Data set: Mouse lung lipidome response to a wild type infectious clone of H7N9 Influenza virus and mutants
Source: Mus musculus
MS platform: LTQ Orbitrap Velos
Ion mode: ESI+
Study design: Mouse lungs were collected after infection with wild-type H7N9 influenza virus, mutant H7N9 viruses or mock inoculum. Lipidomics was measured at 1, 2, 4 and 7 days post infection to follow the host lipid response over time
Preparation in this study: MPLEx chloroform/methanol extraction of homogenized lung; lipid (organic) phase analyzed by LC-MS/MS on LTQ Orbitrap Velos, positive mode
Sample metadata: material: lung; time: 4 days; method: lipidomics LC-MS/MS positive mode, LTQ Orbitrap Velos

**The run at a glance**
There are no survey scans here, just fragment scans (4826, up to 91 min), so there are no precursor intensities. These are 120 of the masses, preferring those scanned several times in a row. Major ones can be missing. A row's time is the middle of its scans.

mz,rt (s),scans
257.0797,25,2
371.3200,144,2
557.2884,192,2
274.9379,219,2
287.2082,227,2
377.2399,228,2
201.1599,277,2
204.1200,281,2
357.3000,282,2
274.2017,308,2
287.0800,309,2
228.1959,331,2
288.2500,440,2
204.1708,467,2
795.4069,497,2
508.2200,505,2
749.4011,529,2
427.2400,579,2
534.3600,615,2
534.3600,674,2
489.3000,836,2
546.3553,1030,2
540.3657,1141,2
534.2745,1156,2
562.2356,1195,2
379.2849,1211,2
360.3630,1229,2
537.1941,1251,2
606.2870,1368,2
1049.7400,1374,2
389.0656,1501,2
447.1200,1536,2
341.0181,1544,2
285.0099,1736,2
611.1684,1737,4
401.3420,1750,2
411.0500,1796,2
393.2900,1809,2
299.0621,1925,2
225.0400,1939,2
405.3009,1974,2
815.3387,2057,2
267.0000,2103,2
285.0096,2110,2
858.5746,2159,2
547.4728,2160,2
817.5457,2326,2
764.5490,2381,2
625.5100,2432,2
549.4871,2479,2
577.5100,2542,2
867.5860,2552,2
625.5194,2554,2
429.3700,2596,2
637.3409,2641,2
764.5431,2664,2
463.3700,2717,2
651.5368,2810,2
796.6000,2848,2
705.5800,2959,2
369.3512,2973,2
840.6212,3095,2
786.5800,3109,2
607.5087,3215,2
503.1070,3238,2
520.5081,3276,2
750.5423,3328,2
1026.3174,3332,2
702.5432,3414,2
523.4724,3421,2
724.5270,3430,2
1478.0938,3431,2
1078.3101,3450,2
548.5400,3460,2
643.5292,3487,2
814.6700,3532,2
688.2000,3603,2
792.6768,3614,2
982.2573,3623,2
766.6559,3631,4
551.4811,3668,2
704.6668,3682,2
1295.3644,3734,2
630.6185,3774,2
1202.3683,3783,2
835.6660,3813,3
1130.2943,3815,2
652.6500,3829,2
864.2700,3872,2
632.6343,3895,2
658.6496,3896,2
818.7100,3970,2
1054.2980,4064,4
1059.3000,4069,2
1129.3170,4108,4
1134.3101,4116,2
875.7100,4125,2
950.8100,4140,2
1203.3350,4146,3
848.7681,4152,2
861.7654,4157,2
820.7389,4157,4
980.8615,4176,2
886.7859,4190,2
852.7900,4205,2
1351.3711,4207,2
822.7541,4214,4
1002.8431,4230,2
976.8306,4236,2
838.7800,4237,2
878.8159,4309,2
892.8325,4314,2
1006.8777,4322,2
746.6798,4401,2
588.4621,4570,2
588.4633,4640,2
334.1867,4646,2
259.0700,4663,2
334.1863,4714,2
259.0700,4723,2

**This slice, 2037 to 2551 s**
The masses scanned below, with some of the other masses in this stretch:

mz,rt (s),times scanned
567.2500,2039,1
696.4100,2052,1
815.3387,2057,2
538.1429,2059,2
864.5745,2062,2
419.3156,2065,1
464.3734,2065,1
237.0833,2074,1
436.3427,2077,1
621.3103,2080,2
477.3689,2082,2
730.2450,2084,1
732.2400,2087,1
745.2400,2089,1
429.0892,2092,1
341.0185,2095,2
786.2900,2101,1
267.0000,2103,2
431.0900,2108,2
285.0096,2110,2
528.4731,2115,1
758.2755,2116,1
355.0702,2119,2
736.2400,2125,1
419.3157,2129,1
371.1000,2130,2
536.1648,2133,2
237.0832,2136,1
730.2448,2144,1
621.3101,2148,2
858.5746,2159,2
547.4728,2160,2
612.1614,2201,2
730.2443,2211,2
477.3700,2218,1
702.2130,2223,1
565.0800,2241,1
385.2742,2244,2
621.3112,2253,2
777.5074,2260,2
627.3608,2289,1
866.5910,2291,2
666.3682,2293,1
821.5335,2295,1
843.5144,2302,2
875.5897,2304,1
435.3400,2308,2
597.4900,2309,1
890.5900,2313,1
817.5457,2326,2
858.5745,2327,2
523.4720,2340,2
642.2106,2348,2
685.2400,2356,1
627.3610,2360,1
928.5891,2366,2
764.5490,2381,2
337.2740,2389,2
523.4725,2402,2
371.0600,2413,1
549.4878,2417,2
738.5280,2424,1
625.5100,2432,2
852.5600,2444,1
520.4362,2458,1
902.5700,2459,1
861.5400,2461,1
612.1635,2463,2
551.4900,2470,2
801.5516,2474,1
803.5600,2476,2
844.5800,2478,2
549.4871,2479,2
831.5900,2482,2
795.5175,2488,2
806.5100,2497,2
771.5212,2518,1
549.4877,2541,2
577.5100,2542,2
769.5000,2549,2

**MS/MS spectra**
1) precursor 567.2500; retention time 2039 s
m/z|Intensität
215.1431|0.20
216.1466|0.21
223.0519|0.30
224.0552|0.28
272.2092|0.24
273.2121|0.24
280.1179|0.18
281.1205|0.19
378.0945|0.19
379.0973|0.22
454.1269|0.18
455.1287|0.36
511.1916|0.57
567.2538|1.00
Formula: undetermined. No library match.

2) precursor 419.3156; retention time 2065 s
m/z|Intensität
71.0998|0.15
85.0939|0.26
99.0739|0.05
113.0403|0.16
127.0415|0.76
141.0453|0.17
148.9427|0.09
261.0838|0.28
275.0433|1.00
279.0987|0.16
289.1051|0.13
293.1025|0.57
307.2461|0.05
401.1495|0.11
Composition C26H43O4+; not identified further. This scan alone may not settle the call. Much of the strong signal is not assigned to this ion.

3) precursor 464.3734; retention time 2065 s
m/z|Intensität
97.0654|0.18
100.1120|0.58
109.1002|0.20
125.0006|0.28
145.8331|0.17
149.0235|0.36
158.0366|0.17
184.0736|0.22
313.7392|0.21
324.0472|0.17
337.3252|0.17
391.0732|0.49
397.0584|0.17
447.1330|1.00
Tentative composition C28H50NO4+. This scan alone may not settle the call.

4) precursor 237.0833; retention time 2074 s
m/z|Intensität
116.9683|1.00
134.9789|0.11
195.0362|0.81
Likely inorganic or metal-containing ion. Confidence 0.93.

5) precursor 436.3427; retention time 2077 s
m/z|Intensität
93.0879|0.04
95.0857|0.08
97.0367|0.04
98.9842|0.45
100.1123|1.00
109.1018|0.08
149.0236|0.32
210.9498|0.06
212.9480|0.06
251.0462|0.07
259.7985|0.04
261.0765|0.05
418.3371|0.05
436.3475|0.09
Tentative composition C26H46NO4+. This spectrum alone may not be enough to confirm it. Confidence 0.63.
Assigned peaks:
  95.0857 C7H11+
  109.1018 C8H13+
  149.0236 C8H5O3+
  436.3475 C26H46NO4+ (precursor)

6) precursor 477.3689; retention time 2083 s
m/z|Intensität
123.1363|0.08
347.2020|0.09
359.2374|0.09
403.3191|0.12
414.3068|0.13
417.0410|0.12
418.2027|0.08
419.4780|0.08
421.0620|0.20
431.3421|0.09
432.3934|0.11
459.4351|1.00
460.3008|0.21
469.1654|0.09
Tentative composition C28H49N2O4+. This scan alone may not settle the call. Much of the strong signal is not assigned to this ion.

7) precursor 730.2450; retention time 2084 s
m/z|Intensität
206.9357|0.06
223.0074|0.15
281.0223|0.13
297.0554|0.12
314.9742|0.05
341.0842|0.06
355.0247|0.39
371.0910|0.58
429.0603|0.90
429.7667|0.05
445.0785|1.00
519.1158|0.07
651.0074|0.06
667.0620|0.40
Formula: undetermined. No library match.

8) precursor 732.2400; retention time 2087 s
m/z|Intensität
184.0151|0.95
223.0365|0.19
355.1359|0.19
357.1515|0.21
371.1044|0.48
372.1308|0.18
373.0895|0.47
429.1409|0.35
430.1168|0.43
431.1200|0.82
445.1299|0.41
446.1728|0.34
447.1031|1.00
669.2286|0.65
Ranked ion formulas (unconfirmed): C37H38N3O13+, score 0.12. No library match.

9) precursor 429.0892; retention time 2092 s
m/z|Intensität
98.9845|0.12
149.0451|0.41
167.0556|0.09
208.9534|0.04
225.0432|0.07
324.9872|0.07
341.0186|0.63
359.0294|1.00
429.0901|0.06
Likely siloxane background ion. Confidence 0.95.

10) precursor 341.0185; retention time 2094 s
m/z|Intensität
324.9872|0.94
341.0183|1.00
Ranked ion formulas (unconfirmed): C14H14ClN2O2S2+, score 0.44. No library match.

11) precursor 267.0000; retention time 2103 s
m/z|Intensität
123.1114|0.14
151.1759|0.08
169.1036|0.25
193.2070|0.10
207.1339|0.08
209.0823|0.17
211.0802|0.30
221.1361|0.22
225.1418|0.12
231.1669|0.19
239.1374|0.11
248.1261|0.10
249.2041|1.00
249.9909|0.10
Likely inorganic or metal-containing ion. This scan alone may not settle the call. Confidence 0.78.

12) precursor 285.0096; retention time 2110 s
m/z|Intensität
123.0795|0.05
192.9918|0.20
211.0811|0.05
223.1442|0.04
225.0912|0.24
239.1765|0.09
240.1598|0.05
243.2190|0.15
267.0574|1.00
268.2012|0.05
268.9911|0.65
Likely inorganic or metal-containing ion. This scan alone may not settle the call. Confidence 0.78.

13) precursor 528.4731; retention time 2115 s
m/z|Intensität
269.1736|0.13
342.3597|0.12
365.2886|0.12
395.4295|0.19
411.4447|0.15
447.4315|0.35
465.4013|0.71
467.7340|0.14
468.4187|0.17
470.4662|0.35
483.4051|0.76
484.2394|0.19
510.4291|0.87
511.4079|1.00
Tentative composition C30H62N3O4+. This scan alone may not settle the call.

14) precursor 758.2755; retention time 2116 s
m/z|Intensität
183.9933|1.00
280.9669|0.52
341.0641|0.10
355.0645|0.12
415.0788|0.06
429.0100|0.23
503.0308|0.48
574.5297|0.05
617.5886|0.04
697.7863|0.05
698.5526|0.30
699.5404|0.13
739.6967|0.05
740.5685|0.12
Likely siloxane background ion. This scan alone may not settle the call. Confidence 0.93.

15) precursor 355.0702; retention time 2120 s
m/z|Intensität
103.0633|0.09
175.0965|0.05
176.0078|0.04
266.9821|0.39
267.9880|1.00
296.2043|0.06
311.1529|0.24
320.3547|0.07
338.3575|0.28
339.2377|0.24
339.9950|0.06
Likely siloxane background ion. This scan alone may not settle the call. Confidence 0.93.

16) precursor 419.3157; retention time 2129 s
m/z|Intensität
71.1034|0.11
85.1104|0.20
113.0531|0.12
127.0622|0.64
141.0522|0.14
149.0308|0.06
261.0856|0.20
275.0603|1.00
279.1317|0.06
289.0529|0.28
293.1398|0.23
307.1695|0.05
Composition C26H43O4+; not identified further. This scan alone may not settle the call. Much of the strong signal is not assigned to this ion.

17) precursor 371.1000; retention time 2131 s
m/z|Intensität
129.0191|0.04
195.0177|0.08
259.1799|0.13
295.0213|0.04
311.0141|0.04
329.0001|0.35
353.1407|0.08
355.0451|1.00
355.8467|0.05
Likely siloxane background ion. This scan alone may not settle the call. Confidence 0.88.

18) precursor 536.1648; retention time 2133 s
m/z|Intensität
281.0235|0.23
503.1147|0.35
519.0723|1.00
Likely siloxane background ion. This scan alone may not settle the call. Confidence 0.93.

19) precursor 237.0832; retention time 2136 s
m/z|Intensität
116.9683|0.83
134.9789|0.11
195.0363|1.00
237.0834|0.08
Likely inorganic or metal-containing ion. Confidence 0.93.

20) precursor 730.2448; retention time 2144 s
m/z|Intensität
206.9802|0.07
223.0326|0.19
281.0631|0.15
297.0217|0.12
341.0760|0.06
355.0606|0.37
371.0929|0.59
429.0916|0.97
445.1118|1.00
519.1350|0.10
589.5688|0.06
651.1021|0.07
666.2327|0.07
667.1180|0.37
Ranked ion formulas (unconfirmed): C34H40N3O15+, score 0.09. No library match.

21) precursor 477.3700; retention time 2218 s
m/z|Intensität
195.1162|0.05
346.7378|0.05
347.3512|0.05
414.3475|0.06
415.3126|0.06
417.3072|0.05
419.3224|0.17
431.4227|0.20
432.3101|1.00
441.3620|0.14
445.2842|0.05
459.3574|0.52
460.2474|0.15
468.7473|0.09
Ranked ion formulas (unconfirmed): C28H49N2O4+, score 0.59. Top candidate: [M+H]+ of C28H48N2O4. Assuming C28H49N2O4+: peaks explained: 459.3574 C28H47N2O3+, 432.3101 C26H42NO4+, 195.1162 C15H15+. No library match.

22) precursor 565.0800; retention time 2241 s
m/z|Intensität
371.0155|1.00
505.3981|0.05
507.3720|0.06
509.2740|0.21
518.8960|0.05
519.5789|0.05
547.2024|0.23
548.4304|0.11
Tentative composition C16H27N2O16P2+. This scan alone may not settle the call. Confidence 0.58.
Candidates for C16H26N2O16P2 [M+H]+, with the chance of each:
  dTDP-D-glucose, Cc1cn(C2CC(O)C(COP(=O)(O)OP(=O)(O)OC3OC(CO)C(O)C(O)C3O)O2)c(=O)[nH]c1=O 0.31
  something else 0.69

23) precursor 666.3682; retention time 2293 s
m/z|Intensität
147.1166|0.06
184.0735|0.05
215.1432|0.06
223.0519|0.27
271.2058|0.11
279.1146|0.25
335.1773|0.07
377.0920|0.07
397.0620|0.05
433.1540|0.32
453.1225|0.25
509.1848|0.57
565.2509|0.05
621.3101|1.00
Neutral losses: C2H7N to 621.3101. By mass alone: 147.1166 C11H15+. Ranked ion formulas (unconfirmed): C35H58NO7P2+, score 0.23. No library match.

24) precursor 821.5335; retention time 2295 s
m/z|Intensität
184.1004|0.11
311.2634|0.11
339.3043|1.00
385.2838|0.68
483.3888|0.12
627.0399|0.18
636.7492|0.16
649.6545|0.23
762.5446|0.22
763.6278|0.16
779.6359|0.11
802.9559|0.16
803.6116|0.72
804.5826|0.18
Tentative composition C46H78O10P+. This scan alone may not settle the call. Much of the strong signal is not assigned to this ion.

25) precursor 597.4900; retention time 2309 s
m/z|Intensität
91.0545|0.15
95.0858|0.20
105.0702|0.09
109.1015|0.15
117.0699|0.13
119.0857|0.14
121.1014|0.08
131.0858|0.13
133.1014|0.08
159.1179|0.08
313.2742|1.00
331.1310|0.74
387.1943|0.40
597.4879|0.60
Tentative composition C39H65O4+.
Assigned peaks:
  91.0545 C7H7+
  95.0858 C7H11+
  105.0702 C8H9+
  109.1015 C8H13+
  117.0699 C9H9+
  119.0857 C9H11+
  121.1014 C9H13+
  131.0858 C10H11+
  133.1014 C10H13+
  159.1179 C12H15+
  313.2742 C19H37O3+
  597.4879 C39H65O4+ (precursor)

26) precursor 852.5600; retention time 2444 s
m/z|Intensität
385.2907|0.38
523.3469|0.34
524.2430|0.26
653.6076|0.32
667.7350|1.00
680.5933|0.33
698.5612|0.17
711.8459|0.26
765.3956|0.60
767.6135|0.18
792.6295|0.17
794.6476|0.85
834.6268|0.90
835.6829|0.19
Tentative composition C43H83NO13P+. Much of the strong signal is not assigned to this ion.

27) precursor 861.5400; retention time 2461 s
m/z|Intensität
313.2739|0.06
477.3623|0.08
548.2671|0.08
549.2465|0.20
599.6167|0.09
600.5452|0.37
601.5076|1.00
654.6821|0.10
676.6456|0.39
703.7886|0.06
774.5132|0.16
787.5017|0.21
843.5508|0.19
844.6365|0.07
Tentative composition C45H80O13P+. What was isolated is the M+2 isotope of that ion.

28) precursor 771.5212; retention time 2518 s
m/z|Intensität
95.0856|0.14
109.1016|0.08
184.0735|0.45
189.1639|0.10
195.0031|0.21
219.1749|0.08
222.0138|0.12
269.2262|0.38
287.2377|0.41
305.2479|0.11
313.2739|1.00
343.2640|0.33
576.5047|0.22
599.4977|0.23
By mass alone: 109.1016 C8H13+, 95.0856 C7H11+. Formula: undetermined. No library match.

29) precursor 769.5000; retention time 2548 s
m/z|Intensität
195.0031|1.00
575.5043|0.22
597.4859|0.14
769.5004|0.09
Ion C40H75NaO10P+, likely [M+Na]+ of C40H75O10P; structure open. Confidence 0.95. Class: Glycerophospholipids.
Assigned peaks:
  195.0031 C3H9NaO6P+
  769.5004 C40H75NaO10P+ (precursor)

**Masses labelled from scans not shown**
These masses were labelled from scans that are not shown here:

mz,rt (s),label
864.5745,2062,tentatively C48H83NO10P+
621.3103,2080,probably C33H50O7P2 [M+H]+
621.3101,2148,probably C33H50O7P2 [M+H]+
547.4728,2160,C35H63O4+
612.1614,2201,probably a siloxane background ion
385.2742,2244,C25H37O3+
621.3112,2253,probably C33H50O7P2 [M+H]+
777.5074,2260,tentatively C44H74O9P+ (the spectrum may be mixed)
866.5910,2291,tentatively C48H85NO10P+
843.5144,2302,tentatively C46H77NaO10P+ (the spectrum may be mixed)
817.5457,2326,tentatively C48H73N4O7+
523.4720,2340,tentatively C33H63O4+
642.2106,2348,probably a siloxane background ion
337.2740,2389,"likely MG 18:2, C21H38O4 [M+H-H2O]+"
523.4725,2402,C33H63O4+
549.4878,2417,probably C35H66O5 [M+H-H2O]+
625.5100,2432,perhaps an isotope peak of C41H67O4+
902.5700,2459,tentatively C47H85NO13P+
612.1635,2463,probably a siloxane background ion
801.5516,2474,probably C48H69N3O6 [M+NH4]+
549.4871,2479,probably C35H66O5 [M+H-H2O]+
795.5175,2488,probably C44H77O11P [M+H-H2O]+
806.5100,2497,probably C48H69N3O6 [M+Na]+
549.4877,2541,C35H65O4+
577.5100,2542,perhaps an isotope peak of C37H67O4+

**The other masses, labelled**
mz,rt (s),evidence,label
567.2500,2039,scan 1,not assigned
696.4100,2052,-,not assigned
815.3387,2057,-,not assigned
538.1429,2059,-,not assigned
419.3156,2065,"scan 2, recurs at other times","probably C26H43O4+ (the spectrum may be mixed) (perhaps background, or a peak's tail)"
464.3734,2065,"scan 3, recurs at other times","tentatively C28H50NO4+ (perhaps background, or a peak's tail)"
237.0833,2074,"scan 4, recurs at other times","probably an inorganic or metal-containing ion (perhaps background, or a peak's tail)"
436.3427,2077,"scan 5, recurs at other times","tentatively C26H46NO4+ (perhaps background, or a peak's tail)"
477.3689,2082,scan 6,tentatively C28H49N2O4+ (the spectrum may be mixed)
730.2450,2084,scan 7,not assigned
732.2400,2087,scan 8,not assigned
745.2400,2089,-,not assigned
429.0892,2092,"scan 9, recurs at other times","probably a siloxane background ion (perhaps background, or a peak's tail)"
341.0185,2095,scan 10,not assigned
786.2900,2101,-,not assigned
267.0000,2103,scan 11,probably an inorganic or metal-containing ion
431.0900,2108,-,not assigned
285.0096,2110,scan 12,probably an inorganic or metal-containing ion
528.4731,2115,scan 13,tentatively C30H62N3O4+
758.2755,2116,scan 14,probably a siloxane background ion
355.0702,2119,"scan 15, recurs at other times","probably a siloxane background ion (perhaps background, or a peak's tail)"
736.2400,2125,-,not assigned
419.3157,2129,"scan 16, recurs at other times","probably C26H43O4+ (the spectrum may be mixed) (perhaps background, or a peak's tail)"
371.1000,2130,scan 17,probably a siloxane background ion
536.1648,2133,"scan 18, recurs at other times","probably a siloxane background ion (perhaps background, or a peak's tail)"
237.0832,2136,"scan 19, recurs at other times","probably an inorganic or metal-containing ion (perhaps background, or a peak's tail)"
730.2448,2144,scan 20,not assigned
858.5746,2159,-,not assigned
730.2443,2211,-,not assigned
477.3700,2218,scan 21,not assigned
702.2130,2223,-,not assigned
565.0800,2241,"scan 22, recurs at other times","tentatively C16H27N2O16P2+ (perhaps background, or a peak's tail)"
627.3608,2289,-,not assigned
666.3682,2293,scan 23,not assigned
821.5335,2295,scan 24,tentatively C46H78O10P+ (the spectrum may be mixed)
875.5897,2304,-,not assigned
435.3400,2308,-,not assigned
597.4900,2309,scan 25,tentatively C39H65O4+
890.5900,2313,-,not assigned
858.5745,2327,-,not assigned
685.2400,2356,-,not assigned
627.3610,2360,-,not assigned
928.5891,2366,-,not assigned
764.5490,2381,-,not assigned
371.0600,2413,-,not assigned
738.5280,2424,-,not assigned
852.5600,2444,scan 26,tentatively C43H83NO13P+ (the spectrum may be mixed)
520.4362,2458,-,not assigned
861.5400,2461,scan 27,perhaps an isotope peak of C45H80O13P+
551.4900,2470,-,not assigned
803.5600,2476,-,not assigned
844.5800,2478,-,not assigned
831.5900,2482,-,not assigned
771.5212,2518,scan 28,not assigned
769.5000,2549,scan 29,probably C40H75O10P [M+Na]+